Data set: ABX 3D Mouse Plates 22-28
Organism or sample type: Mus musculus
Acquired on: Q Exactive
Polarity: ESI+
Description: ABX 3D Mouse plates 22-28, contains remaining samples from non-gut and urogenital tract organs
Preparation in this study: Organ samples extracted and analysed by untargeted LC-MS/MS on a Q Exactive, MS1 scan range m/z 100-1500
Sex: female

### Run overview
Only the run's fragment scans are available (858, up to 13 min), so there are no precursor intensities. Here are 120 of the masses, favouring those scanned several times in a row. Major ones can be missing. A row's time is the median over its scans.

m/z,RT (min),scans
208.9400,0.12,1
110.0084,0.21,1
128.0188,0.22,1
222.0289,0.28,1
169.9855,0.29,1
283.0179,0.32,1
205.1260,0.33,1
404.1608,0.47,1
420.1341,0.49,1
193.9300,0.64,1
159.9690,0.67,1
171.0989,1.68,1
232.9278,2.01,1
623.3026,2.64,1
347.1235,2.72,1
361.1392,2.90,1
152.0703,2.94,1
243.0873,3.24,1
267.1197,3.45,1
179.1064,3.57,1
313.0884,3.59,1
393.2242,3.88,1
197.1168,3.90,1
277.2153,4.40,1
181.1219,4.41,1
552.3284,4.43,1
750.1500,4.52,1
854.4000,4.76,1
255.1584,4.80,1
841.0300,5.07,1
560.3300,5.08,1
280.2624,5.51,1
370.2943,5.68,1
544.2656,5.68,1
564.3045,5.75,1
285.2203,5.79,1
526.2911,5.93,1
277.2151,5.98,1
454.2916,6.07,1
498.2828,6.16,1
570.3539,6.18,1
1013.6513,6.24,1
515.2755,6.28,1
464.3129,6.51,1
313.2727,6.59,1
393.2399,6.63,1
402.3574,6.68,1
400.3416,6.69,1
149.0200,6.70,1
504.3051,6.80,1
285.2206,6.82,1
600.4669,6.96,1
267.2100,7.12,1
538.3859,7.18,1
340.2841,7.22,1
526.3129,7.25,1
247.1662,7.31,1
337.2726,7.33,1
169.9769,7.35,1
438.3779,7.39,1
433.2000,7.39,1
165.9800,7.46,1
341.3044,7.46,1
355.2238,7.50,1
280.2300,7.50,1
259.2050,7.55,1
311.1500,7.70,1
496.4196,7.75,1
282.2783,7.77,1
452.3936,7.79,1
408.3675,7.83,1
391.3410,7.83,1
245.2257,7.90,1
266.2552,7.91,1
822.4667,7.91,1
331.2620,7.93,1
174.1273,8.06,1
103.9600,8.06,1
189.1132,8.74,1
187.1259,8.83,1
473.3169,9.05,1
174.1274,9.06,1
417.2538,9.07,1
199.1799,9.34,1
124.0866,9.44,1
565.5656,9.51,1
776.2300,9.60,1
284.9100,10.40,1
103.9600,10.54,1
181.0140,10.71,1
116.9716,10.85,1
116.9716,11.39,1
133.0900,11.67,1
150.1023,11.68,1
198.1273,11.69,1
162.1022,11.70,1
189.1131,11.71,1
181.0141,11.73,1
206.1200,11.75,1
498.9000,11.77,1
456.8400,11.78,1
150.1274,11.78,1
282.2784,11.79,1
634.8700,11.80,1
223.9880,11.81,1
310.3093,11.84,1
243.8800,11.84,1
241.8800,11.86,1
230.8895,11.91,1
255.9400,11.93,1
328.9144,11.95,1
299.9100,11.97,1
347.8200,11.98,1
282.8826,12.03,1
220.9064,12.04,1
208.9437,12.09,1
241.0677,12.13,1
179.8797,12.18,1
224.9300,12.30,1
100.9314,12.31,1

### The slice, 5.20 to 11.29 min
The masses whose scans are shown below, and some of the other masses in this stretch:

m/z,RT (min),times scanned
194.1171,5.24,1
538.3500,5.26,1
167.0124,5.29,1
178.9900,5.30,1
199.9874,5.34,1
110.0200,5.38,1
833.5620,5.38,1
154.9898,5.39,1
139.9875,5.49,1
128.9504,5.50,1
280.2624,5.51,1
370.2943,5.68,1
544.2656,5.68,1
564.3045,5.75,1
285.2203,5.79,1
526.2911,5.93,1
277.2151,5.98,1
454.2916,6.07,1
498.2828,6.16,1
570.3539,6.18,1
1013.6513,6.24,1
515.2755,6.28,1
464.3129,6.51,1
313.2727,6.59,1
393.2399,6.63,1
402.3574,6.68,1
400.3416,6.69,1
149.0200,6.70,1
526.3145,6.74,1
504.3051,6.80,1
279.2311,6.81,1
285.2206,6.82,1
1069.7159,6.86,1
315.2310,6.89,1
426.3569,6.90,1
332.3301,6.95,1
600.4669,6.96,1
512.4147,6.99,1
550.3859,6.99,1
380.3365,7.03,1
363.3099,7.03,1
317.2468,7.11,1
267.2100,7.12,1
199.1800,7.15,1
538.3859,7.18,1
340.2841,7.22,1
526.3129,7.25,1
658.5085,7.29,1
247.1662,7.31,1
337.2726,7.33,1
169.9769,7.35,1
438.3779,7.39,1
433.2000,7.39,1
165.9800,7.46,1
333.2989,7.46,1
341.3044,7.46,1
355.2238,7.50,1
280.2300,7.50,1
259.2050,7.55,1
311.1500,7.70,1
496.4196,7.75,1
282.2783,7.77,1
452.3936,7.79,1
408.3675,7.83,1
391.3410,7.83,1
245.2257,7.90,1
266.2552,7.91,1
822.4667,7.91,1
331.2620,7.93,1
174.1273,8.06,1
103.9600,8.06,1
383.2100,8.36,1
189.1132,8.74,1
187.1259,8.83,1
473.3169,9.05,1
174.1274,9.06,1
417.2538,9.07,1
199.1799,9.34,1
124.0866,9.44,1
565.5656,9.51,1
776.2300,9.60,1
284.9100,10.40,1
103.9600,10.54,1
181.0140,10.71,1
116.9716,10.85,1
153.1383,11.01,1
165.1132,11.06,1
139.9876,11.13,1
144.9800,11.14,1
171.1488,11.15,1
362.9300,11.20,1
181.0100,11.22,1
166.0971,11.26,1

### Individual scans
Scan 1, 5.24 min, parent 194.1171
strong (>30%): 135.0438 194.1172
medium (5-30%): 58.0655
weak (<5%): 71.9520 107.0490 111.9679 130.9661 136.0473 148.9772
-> Losses from the precursor: C3H9N to 135.0438. Assigned product ions: 135.0438 C8H7O2+, 58.0655 C3H8N+. [M]+ of C11H16NO2; best candidate, uncertain: (4-carboxyphenyl)methyl-trimethylazanium, C[N+](C)(C)Cc1ccc(C(=O)O)cc1. Confidence 0.57.
Chance of each structure for C11H16NO2 [M]+:
(4-carboxyphenyl)methyl-trimethylazanium, C[N+](C)(C)Cc1ccc(C(=O)O)cc1 0.57
(3-carboxyphenyl)methyl-trimethylazanium, C[N+](C)(C)Cc1cccc(C(=O)O)c1 0.06
not listed 0.37

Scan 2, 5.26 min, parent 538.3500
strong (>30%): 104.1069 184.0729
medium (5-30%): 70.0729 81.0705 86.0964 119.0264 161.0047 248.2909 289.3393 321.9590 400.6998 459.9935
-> Assigned ions: 184.0729 C5H15NO4P+, 104.1069 C5H14NO+, 86.0964 C5H12N+. Likely the lipid LPC 18:1;O (C26H52NO8P, [M+H]+). Confidence 0.88.

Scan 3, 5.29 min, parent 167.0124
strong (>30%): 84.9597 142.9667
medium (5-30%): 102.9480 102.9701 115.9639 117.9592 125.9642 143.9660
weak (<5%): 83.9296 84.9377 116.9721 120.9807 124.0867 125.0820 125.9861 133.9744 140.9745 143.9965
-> Reads as inorganic or metal-containing ion. Confidence 0.80.

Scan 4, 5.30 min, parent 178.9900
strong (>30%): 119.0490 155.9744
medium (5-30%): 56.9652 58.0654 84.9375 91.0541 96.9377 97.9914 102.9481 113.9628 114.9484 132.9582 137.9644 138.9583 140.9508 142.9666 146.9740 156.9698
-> Reads as inorganic or metal-containing ion. Confidence 0.80.

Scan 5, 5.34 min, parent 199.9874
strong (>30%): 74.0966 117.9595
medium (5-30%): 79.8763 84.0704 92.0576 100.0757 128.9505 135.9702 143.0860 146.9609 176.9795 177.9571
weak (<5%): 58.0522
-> Reads as inorganic or metal-containing ion. Confidence 0.80.

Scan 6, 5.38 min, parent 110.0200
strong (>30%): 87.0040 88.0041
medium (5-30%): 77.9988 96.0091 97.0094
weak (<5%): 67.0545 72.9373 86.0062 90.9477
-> Reads as inorganic or metal-containing ion. Confidence 0.91.

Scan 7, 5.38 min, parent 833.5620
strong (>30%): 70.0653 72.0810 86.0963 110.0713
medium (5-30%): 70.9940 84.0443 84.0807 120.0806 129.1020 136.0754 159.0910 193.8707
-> Low-mass fragments fit 110.0713 C5H8N3+, 86.0963 C5H12N+, 84.0807 C5H10N+, 72.0810 C4H10N+, 70.0653 C4H8N+. No confident formula. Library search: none.

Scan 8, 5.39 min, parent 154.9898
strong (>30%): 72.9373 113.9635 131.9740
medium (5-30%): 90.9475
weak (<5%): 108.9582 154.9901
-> Reads as inorganic or metal-containing ion. Confidence 0.80.

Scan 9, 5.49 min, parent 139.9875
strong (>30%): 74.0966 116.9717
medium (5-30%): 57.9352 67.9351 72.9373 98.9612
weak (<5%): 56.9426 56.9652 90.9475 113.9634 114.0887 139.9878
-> Reads as inorganic or metal-containing ion. Confidence 0.80.

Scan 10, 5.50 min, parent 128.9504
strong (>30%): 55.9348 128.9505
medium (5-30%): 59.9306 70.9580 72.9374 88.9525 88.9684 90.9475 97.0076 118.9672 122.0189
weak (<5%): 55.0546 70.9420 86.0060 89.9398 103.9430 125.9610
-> Reads as inorganic or metal-containing ion. Confidence 0.80.

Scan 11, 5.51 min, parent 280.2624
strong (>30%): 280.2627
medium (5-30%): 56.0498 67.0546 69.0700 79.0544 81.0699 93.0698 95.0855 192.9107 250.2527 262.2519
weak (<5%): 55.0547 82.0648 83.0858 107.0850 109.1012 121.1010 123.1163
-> Losses from the precursor: H2O to 262.2519, CH2O to 250.2527. Peaks explained: 262.2519 C18H32N+, 250.2527 C17H32N+, 95.0855 C7H11+, 81.0699 C6H9+. A weak lead: SPB 18:2;O2, C18H35NO2, [M+H-H2O]+. Confidence 0.66.

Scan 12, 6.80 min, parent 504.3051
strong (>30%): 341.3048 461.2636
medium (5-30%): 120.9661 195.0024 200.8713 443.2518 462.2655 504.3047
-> Assigned ions: 461.2636 C21H43NaO7P+, 341.3048 C21H41O3+. Lipid LPE 18:0 (C23H48NO7P, [M+Na]+), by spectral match.

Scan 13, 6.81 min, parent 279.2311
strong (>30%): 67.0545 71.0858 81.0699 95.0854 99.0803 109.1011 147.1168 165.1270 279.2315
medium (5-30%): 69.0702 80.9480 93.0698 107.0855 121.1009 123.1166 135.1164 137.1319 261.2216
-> Fragment formulas: 95.0854 C7H11+, 81.0699 C6H9+, 67.0545 C5H7+. Composition C18H31O2+; not identified further. Confidence 1.00.

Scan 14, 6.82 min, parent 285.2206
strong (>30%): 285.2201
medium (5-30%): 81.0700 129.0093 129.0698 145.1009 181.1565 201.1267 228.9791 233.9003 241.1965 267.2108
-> Composition C20H29O+; not identified further. Confidence 0.96.
Chance of each structure:
Cc1ccc2c(c1)CCC1C2C(O)CC2(C)C(C)CCC12 as [M+H]+ 0.16
Dimethandrolone, CC1CC2(C)C(O)CCC2C2C(C)CC3=CC(=O)CCC3C12 as [M+H-H2O]+ 0.10
CC(=O)C1CCC2C3CCC4=CCCCC4=C3CCC12C as [M+H]+ 0.04
C=C1C=C2C(CCO)CCC3CC=CC4(C1C4(C)C)C23C as [M+H]+ 0.04
not listed 0.66

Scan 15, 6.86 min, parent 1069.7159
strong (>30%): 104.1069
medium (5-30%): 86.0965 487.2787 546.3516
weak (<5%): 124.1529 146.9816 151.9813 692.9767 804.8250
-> Peaks explained: 104.1069 C5H14NO+, 86.0965 C5H12N+. Composition C52H108N2NaO14P2+; not identified further. Confidence 0.99.

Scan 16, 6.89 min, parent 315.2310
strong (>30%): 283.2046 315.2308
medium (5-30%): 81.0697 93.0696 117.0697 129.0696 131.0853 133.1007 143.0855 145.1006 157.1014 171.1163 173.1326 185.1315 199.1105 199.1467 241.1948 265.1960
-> Peaks explained: 283.2046 C20H27O+, 241.1948 C18H25+, 171.1163 C13H15+, 143.0855 C11H11+, 131.0853 C10H11+, 117.0697 C9H9+. Composition C21H31O2+; not identified further. Confidence 1.00.

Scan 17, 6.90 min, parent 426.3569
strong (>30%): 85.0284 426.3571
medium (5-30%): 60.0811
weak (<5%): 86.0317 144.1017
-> Composition C25H48NO4+; not identified further. Confidence 1.00.

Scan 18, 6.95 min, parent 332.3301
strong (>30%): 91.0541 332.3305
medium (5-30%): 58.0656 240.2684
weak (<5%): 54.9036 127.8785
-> Fragments: 240.2684 C16H34N+, 91.0541 C7H7+. Benzyl-dimethyl-tetradecylammonium, CCCCCCCCCCCCCC[N+](C)(C)Cc1ccccc1 or a close isomer (C23H42N, [M]+). Confidence 0.97. Class: Benzene and substituted derivatives.

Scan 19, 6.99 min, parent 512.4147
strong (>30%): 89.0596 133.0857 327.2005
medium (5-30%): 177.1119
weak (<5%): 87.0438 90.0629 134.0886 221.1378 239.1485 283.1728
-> Assigned ions: 327.2005 C14H31O8+, 177.1119 C8H17O4+, 133.0857 C6H13O3+, 89.0596 C4H9O2+. Likely formula C26H54O8 ([M+NH4]+, ion C26H58NO8+). Confidence 0.96.

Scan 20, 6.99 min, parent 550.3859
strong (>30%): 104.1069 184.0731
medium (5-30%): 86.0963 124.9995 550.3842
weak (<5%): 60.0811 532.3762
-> Fragments: 184.0731 C5H15NO4P+, 104.1069 C5H14NO+. lysophosphatidylcholine; LPC 20:1; C28H56NO7P; [M+H]+.

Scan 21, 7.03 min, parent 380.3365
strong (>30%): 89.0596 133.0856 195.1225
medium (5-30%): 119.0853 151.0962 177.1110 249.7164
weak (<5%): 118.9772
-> Assigned ions: 195.1225 C8H19O5+, 151.0962 C6H15O4+, 119.0853 C9H11+. [M+NH4]+ of C20H42O5; a weak lead is 3,6,9,12-Tetraoxatetracosan-1-ol, CCCCCCCCCCCCOCCOCCOCCOCCO or something close to it. Confidence 0.69. Class: Organooxygen compounds.

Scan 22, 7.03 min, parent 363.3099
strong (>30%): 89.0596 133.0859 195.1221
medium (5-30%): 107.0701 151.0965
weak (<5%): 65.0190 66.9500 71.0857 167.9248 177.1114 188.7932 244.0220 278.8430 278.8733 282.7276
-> Appears at about the same time as scan 21, and the two masses fit one molecule, C20H42O5, as [M+NH4]+ there and [M+H]+ here. So this ion is probably C20H43O5+.

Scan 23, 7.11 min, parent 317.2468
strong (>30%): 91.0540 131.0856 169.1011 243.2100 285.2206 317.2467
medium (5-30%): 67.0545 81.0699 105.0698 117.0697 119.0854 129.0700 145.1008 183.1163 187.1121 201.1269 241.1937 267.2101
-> Composition C21H33O2+; not identified further. Confidence 1.00.

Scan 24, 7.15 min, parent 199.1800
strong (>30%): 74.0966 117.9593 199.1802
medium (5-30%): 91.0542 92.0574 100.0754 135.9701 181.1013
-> Peaks explained: 100.0754 C5H10NO+, 91.0542 C7H7+, 74.0966 C4H12N+. Likely formula C11H22N2O ([M+H]+, ion C11H23N2O+). Confidence 0.94.
Chance of each structure for C11H22N2O [M+H]+:
3-cyclohexyl-1,1-diethylurea, CCN(CC)C(=O)NC1CCCCC1 0.38
not listed 0.62

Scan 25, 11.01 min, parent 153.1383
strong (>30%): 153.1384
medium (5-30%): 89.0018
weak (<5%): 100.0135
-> Ion formula probably C9H17N2+. A better scan would help confirm this.

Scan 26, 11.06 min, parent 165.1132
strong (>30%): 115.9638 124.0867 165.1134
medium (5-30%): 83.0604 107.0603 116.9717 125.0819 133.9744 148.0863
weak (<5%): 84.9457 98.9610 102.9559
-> Losses from the precursor: NH3 to 148.0863. Ion formula probably C8H13N4+. A better scan would help confirm this. Much of the strong signal is not assigned to this ion.

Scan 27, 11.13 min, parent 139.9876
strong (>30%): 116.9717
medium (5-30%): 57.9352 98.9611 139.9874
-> Reads as inorganic or metal-containing ion. Confidence 0.80.

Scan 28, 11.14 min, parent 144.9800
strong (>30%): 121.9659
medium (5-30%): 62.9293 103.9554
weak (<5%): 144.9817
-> Reads as inorganic or metal-containing ion. A better scan would help confirm this. Confidence 0.73.

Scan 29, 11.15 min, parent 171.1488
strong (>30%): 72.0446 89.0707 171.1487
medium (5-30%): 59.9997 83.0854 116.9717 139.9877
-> [M+H]+ of C9H18N2O; best candidate, uncertain: 3-Cyclohexyl-1,1-dimethylurea, CN(C)C(=O)NC1CCCCC1. Confidence 0.57.
Chance of each structure for C9H18N2O [M+H]+:
3-Cyclohexyl-1,1-dimethylurea, CN(C)C(=O)NC1CCCCC1 0.57
not listed 0.43

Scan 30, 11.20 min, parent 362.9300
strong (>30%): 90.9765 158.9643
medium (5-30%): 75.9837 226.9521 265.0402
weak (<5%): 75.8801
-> Reads as salt cluster ion. Confidence 0.97.

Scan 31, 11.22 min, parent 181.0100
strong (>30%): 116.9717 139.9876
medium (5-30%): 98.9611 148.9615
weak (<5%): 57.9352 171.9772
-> Reads as inorganic or metal-containing ion. Confidence 0.80.

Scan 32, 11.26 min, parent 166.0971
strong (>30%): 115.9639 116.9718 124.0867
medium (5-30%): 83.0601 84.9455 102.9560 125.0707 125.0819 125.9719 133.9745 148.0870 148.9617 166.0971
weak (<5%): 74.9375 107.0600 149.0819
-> Losses from the precursor: H2O to 148.0870, C2H2O to 124.0867. Composition C8H12N3O+; not identified further. A better scan would help confirm this. Much of the strong signal is not assigned to this ion.

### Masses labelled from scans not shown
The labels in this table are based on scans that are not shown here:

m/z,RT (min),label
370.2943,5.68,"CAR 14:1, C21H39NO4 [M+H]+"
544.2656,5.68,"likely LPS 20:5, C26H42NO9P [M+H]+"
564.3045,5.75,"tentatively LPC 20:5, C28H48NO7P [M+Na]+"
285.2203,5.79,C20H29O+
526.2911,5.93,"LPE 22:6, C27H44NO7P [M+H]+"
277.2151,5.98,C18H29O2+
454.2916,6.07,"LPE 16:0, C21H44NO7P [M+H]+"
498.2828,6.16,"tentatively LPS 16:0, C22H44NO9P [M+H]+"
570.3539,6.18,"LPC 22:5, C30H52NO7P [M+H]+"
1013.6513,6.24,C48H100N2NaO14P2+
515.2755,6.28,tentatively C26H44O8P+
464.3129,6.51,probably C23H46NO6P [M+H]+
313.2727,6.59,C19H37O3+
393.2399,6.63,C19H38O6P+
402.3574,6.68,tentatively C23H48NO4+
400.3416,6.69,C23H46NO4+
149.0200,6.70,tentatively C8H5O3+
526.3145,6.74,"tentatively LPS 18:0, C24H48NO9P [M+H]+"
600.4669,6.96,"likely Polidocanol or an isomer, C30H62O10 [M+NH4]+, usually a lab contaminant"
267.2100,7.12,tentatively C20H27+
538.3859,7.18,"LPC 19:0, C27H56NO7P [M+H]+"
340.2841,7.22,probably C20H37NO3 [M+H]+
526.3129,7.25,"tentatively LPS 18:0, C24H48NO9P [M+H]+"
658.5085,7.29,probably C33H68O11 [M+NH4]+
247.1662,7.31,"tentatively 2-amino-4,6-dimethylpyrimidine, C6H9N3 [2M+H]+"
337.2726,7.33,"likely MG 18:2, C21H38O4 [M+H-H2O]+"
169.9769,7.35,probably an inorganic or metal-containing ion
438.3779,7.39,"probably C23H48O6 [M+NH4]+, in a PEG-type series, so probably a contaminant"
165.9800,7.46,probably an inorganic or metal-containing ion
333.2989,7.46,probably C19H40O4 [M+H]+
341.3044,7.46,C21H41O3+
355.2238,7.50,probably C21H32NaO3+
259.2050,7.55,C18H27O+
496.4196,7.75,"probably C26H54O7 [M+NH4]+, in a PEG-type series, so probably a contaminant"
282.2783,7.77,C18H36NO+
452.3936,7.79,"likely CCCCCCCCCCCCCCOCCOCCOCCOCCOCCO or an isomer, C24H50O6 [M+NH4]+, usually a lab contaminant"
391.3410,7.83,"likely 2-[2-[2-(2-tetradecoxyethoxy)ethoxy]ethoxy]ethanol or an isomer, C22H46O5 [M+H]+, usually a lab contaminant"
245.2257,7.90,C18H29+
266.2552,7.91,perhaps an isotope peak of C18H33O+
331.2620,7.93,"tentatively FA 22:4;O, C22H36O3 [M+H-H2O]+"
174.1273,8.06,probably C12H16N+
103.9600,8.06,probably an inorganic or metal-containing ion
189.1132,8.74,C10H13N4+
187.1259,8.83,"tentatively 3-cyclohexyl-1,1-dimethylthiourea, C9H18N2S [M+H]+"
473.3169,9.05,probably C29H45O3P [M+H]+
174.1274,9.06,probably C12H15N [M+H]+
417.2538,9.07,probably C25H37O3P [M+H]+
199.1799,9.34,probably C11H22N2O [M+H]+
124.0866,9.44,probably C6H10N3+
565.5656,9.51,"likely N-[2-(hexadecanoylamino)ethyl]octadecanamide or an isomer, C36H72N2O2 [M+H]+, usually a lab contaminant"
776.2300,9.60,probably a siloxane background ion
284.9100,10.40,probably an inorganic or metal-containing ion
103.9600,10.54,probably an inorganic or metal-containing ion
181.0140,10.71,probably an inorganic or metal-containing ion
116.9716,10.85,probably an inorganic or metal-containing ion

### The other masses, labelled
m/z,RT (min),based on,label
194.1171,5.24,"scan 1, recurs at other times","tentatively (4-carboxyphenyl)methyl-trimethylazanium, C11H16NO2 [M]+, usually a lab contaminant (perhaps background, or a peak's tail)"
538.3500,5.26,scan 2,"likely LPC 18:1;O, C26H52NO8P [M+H]+"
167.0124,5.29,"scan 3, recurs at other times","probably an inorganic or metal-containing ion (perhaps background, or a peak's tail)"
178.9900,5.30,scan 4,probably an inorganic or metal-containing ion
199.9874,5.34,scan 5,probably an inorganic or metal-containing ion
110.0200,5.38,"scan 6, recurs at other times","probably an inorganic or metal-containing ion (perhaps background, or a peak's tail)"
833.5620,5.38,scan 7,no label
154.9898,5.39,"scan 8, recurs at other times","probably an inorganic or metal-containing ion (perhaps background, or a peak's tail)"
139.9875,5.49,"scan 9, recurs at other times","probably an inorganic or metal-containing ion (perhaps background, or a peak's tail)"
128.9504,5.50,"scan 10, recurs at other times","probably an inorganic or metal-containing ion (perhaps background, or a peak's tail)"
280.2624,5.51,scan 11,"tentatively SPB 18:2;O2, C18H35NO2 [M+H-H2O]+"
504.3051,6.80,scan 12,"putatively LPE 18:0, C23H48NO7P [M+Na]+"
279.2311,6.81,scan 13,C18H31O2+
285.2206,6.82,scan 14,C20H29O+
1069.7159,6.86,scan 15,C52H108N2NaO14P2+
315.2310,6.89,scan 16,C21H31O2+
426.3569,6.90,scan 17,C25H48NO4+
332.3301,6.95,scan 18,"Benzyl-dimethyl-tetradecylammonium or an isomer, C23H42N [M]+, usually a lab contaminant"
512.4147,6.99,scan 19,"probably C26H54O8 [M+NH4]+, in a PEG-type series, so probably a contaminant"
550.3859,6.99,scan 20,"LPC 20:1, C28H56NO7P [M+H]+"
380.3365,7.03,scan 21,"tentatively 3,6,9,12-Tetraoxatetracosan-1-ol or an isomer, C20H42O5 [M+NH4]+, usually a lab contaminant"
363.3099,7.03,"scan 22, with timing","probably [M+H]+ of the molecule that gives 380.3365 (tentatively 3,6,9,12-Tetraoxatetracosan-1-ol or an isomer), usually a lab contaminant"
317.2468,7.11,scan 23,C21H33O2+
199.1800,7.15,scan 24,probably C11H22N2O [M+H]+
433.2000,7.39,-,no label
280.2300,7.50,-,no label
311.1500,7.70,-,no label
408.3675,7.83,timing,"probably [M+NH4]+ of the molecule that gives 391.3410 (C22H46O5), usually a lab contaminant"
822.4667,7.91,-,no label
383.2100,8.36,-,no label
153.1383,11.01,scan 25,tentatively C9H17N2+
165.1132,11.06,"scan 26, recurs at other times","tentatively C8H13N4+ (the spectrum may be mixed) (perhaps background, or a peak's tail)"
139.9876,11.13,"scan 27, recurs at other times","probably an inorganic or metal-containing ion (perhaps background, or a peak's tail)"
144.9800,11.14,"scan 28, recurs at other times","probably an inorganic or metal-containing ion (perhaps background, or a peak's tail)"
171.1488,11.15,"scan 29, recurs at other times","tentatively 3-Cyclohexyl-1,1-dimethylurea, C9H18N2O [M+H]+ (perhaps background, or a peak's tail)"
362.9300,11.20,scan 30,probably a salt cluster ion
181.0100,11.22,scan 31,probably an inorganic or metal-containing ion
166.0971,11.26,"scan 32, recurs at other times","probably C8H12N3O+ (the spectrum may be mixed) (perhaps background, or a peak's tail)"

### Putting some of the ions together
- At 7.03 min, 2 masses probably come from one molecule, tentatively 3,6,9,12-Tetraoxatetracosan-1-ol or an isomer (C20H42O5), usually a lab contaminant: 380.3365 [M+NH4]+ and 363.3099 [M+H]+.
- At 7.83 min, 2 masses probably come from one molecule, likely 2-[2-[2-(2-tetradecoxyethoxy)ethoxy]ethoxy]ethanol or an isomer (C22H46O5), usually a lab contaminant: 391.3410 [M+H]+ and 408.3675 [M+NH4]+.